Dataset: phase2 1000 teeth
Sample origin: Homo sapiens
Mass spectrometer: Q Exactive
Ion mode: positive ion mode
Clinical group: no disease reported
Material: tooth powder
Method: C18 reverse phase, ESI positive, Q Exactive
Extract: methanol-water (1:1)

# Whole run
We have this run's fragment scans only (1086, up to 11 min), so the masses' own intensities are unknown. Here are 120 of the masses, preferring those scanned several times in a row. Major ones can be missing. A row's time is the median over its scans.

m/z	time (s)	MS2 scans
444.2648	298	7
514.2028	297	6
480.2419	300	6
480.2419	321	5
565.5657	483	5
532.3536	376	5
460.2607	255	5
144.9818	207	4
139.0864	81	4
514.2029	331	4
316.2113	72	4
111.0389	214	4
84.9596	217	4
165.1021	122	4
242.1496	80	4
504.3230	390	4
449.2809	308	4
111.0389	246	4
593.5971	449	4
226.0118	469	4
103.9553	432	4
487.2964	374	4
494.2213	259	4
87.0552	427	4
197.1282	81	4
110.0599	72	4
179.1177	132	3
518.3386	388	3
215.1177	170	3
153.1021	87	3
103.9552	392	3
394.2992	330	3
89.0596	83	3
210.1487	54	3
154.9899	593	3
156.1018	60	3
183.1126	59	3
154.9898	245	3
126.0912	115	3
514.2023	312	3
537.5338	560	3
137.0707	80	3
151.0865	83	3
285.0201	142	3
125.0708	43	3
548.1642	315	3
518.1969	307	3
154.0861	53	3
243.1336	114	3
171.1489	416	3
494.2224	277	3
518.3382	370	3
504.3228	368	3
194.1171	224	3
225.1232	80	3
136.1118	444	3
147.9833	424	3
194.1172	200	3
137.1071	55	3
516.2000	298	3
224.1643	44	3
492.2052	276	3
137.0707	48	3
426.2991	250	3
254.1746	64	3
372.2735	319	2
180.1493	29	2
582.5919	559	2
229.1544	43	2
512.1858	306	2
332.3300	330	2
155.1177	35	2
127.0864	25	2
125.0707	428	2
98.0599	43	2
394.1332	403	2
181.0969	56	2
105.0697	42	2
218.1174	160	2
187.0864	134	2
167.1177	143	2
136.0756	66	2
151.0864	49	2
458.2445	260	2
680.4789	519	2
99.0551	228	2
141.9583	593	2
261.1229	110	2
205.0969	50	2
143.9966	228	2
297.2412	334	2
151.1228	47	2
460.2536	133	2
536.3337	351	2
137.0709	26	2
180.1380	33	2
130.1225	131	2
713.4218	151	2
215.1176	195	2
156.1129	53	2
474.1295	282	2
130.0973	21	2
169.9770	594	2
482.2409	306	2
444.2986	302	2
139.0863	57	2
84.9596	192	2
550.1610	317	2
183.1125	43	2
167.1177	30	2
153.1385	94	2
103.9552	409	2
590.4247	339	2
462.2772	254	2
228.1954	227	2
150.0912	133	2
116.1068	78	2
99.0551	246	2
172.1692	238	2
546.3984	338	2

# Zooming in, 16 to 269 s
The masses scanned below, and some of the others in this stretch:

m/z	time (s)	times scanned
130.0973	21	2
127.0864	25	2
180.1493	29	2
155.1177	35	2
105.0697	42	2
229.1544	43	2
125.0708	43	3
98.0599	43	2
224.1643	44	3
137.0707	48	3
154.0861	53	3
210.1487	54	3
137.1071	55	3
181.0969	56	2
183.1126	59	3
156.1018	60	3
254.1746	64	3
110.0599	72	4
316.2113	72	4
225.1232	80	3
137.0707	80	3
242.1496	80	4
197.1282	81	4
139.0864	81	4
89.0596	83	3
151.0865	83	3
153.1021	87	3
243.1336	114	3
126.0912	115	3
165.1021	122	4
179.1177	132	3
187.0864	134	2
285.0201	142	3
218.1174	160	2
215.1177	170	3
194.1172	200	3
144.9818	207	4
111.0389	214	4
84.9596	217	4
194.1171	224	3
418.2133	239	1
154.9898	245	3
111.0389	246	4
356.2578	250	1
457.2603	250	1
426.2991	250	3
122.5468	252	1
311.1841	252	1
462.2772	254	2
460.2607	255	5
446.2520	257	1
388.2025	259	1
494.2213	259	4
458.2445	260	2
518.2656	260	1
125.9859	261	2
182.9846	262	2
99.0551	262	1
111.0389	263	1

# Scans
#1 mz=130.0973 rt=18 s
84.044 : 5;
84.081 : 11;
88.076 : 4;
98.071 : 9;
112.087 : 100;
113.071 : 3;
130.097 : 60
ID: The ion is C5H12N3O+.
Ranked candidates for C5H11N3O [M+H]+:
4-guanidinobutanal, N=C(N)NCCCC=O, p=0.25
2-hydroxypyrrolidine-1-carboximidamide, N=C(N)N1CCCC1O, p=0.09
CN1C(N)=NCCC1O (in silico), p=0.04
2-(4,5-dihydro-1H-imidazol-2-ylamino)ethanol, OCCNC1=NCCN1, p=0.04
2-(2-amino-4,5-dihydroimidazol-1-yl)ethanol, NC1=NCCN1CCO, p=0.04
other, p=0.54
Peak assignments:
84.044 C4H6NO+ (loss of CH6N2)
98.071 C4H8N3+ (loss of CH4O)
112.087 C5H10N3+ (loss of H2O)
130.097 C5H12N3O+ (precursor)

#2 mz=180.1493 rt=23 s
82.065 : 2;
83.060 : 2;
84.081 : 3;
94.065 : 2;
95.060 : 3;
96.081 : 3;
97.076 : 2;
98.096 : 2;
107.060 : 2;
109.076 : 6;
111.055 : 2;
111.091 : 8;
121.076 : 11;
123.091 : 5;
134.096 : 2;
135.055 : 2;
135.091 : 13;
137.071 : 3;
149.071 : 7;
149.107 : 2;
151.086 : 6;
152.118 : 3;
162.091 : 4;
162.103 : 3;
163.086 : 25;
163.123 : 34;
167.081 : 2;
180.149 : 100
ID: The ion is C10H18N3+.
Peak assignments:
82.065 C5H8N+ (loss of C5H10N2)
83.060 C4H7N2+ (loss of C6H11N)
84.081 C5H10N+ (loss of C5H8N2)
94.065 C6H8N+ (loss of C4H10N2)
95.060 C5H7N2+ (loss of C5H11N)
96.081 C6H10N+ (loss of C4H8N2)
97.076 C5H9N2+ (loss of C5H9N)
98.096 C6H12N+ (loss of C4H6N2)
107.060 C6H7N2+ (loss of C4H11N)
109.076 C6H9N2+ (loss of C4H9N)
111.091 C6H11N2+ (loss of C4H7N)
121.076 C7H9N2+ (loss of C3H9N)
123.091 C7H11N2+ (loss of C3H7N)
134.096 C9H12N+ (loss of CH6N2)
135.091 C8H11N2+ (loss of C2H7N)
149.107 C9H13N2+ (loss of CH5N)
152.118 C8H14N3+ (loss of C2H4)
163.123 C10H15N2+ (loss of NH3)
180.149 C10H18N3+ (precursor)

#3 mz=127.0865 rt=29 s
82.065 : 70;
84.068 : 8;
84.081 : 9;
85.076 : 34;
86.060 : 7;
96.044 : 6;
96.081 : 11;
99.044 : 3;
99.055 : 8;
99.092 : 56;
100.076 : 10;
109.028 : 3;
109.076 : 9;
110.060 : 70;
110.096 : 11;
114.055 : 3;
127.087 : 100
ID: The ion is C6H11N2O+.
Peak assignments:
82.065 C5H8N+ (loss of CH3NO)
84.081 C5H10N+ (loss of HNCO)
85.076 C4H9N2+ (loss of C2H2O)
86.060 C4H8NO+ (loss of C2H3N)
96.044 C5H6NO+ (loss of CH5N)
99.055 C4H7N2O+ (loss of C2H4)
99.092 C5H11N2+ (loss of CO)
100.076 C5H10NO+ (loss of HCN)
109.076 C6H9N2+ (loss of H2O)
110.060 C6H8NO+ (loss of NH3)
127.087 C6H11N2O+ (precursor)

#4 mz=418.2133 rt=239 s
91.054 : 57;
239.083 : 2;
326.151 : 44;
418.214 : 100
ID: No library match. Ranked ion formulas (unconfirmed): C23H33NO4P+, score 0.39. Small ions: 91.054 C7H7+. Often a marker: 91.054 (benzyl or tropylium); isomers are possible.

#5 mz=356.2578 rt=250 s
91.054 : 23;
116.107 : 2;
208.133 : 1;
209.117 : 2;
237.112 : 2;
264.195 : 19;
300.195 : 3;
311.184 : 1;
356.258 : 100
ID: Ion formula probably C23H34NO2+. Class: Benzene and substituted derivatives.
Ranked candidates for C23H34NO2 [M]+:
CC(C)(C)c1ccc(OCCOCC[N+](C)(C)Cc2ccccc2)cc1, p=0.19
other, p=0.81
Peak assignments:
91.054 C7H7+
116.107 C6H14NO+
264.195 C16H26NO2+ (loss of C7H8)
300.195 C19H26NO2+ (loss of C4H8)
356.258 C23H34NO2+ (precursor)

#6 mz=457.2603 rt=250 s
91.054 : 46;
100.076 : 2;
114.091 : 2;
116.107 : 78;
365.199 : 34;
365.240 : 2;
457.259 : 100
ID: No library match. No confident formula. Small ions: 116.107 C6H14NO+, 91.054 C7H7+. Often a marker: 91.054 (benzyl or tropylium); isomers are possible.

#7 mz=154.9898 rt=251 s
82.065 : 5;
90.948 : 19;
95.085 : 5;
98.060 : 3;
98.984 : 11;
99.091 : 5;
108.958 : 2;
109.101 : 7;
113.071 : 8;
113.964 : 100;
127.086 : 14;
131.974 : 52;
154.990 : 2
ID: Likely inorganic or metal-containing ion.

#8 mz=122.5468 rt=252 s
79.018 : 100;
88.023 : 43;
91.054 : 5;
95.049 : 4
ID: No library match. No confident formula.

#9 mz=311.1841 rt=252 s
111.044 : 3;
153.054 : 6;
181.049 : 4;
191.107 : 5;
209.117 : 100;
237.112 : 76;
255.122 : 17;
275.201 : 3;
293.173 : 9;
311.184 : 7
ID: C17H27O5+; most likely C17H26O5 as [M+H]+. No structure assigned.
Peak assignments:
153.054 C8H9O3+
181.049 C9H9O4+
191.107 C12H15O2+
209.117 C12H17O3+
237.112 C13H17O4+ (loss of C4H10O)
255.122 C13H19O5+ (loss of C4H8)
311.184 C17H27O5+ (precursor)

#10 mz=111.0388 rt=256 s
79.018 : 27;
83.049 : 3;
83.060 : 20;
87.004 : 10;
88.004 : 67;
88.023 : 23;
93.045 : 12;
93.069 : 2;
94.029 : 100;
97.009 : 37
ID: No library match. No confident formula.

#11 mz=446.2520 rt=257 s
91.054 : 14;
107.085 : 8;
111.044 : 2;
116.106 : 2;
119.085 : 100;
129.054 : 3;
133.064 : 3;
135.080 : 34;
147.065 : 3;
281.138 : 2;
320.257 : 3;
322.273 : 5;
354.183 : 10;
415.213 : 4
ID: C25H36NO6+; most likely C25H32O6 as [M+NH4]+. No structure assigned.
Ranked candidates for C25H32O6 [M+NH4]+:
Cc1ccc(C2OC(C(O)CO)C3OC(c4ccc(C)c(C)c4)OC(C)C3O2)cc1C, p=0.13
Cc1ccc(C2OC3COC(c4ccc(C(C)C)cc4)OC3C(C(O)CO)O2)cc1C, p=0.09
Cc1ccc(C2OCC3OC(c4ccc(C(C)C)cc4)OC(C(O)CO)C3O2)cc1C, p=0.05
other, p=0.73
Peak assignments:
91.054 C7H7+
107.085 C8H11+
119.085 C9H11+
135.080 C9H11O+
354.183 C22H26O4+•

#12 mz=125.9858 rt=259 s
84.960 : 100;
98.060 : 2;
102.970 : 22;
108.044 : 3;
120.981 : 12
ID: Likely calcium adduct ion: CaC3H4NO2+.

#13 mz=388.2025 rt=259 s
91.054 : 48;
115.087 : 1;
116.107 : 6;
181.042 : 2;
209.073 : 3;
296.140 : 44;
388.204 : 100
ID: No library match. Ranked ion formulas (unconfirmed): C22H31NO3P+, score 0.27; C23H31ClNO2+, score 0.09. Small ions: 116.107 C6H14NO+, 91.054 C7H7+. Often a marker: 91.054 (benzyl or tropylium); isomers are possible.

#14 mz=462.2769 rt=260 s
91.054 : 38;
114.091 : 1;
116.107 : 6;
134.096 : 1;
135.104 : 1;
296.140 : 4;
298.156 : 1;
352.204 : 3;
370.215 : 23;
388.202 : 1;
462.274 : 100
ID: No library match. Ranked ion formulas (unconfirmed): C26H41NO4P+, score 0.20. Small ions: 116.107 C6H14NO+, 91.054 C7H7+. Often a marker: 91.054 (benzyl or tropylium); isomers are possible.

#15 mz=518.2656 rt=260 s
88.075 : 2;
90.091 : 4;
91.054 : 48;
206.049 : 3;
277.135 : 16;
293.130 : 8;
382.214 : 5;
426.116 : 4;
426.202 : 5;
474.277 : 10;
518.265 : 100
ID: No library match. Ranked ion formulas (unconfirmed): C28H41NO6P+, score 0.49. Neutral losses: CO2 to 474.277. Small ions: 91.054 C7H7+, 90.091 C4H12NO+. Often a marker: 91.054 (benzyl or tropylium); isomers are possible.

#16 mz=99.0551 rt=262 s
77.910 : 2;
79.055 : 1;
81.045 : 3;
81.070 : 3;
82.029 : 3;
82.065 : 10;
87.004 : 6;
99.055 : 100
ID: C4H7N2O+; most likely C4H6N2O as [M+H]+. No structure assigned.

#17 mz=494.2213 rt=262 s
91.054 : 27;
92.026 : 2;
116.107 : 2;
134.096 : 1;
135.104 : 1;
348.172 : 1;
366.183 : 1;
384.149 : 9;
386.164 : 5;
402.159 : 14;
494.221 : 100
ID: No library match. Ranked ion formulas (unconfirmed): C25H38NO5P2+, score 0.24. Small ions: 116.107 C6H14NO+, 91.054 C7H7+. Often a marker: 91.054 (benzyl or tropylium); isomers are possible.

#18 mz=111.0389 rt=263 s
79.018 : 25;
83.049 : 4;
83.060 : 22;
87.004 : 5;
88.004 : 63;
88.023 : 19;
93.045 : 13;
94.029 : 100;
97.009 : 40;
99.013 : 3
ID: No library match. No confident formula.

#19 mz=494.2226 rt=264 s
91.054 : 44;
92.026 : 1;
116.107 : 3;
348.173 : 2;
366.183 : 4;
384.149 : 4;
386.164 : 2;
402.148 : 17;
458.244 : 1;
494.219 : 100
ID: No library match. No confident formula. Small ions: 116.107 C6H14NO+, 91.054 C7H7+. Often a marker: 91.054 (benzyl or tropylium); isomers are possible.

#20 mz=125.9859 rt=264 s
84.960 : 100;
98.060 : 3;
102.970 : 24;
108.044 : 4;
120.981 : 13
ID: Likely calcium adduct ion: CaC3H4NO2+.

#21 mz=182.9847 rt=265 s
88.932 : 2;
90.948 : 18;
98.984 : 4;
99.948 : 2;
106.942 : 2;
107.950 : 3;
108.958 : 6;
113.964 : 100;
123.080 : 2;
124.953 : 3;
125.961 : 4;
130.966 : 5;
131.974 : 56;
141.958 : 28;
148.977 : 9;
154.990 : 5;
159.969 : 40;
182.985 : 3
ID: Likely inorganic or metal-containing ion.

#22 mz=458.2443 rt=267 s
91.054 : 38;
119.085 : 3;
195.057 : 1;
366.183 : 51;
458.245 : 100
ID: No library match. Ranked ion formulas (unconfirmed): C26H37NO4P+, score 0.40. Small ions: 119.085 C9H11+, 91.054 C7H7+. Often a marker: 91.054 (benzyl or tropylium); isomers are possible.

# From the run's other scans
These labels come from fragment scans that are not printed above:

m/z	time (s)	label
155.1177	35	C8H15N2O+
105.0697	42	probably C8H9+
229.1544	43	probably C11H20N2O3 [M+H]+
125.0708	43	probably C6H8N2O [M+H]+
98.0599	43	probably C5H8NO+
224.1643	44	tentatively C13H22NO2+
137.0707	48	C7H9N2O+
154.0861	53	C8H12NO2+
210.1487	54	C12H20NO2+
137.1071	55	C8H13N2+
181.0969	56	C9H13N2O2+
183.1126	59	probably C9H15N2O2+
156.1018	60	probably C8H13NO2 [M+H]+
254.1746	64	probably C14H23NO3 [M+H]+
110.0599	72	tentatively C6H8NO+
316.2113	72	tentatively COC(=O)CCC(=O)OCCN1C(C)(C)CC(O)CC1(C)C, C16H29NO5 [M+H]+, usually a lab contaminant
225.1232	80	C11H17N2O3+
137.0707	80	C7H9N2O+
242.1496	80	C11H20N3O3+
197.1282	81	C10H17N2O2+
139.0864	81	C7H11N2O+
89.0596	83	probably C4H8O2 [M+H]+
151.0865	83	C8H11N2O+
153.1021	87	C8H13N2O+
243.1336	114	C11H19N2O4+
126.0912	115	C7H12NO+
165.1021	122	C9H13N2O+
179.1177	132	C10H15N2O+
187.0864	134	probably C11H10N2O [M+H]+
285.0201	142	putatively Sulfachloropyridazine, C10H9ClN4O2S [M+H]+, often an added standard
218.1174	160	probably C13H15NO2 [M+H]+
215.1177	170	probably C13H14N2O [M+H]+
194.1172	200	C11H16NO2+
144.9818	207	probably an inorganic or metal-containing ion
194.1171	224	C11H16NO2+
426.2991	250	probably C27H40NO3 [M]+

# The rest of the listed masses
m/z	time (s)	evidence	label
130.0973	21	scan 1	C5H12N3O+
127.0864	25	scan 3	C6H11N2O+
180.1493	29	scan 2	C10H18N3+
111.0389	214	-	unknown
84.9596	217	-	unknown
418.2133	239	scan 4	unknown
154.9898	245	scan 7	probably an inorganic or metal-containing ion
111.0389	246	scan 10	unknown
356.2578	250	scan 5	tentatively C23H34NO2+
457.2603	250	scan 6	unknown
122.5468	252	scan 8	unknown
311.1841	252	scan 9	probably C17H26O5 [M+H]+
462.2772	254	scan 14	unknown
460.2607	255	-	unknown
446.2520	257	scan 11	probably C25H32O6 [M+NH4]+
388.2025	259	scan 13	unknown
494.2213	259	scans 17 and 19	unknown
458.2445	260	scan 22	unknown
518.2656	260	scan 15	unknown
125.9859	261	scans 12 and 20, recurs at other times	probably a calcium adduct ion (perhaps background, or a peak's tail)
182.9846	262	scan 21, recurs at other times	probably an inorganic or metal-containing ion (perhaps background, or a peak's tail)
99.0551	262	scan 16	probably C4H6N2O [M+H]+
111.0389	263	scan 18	unknown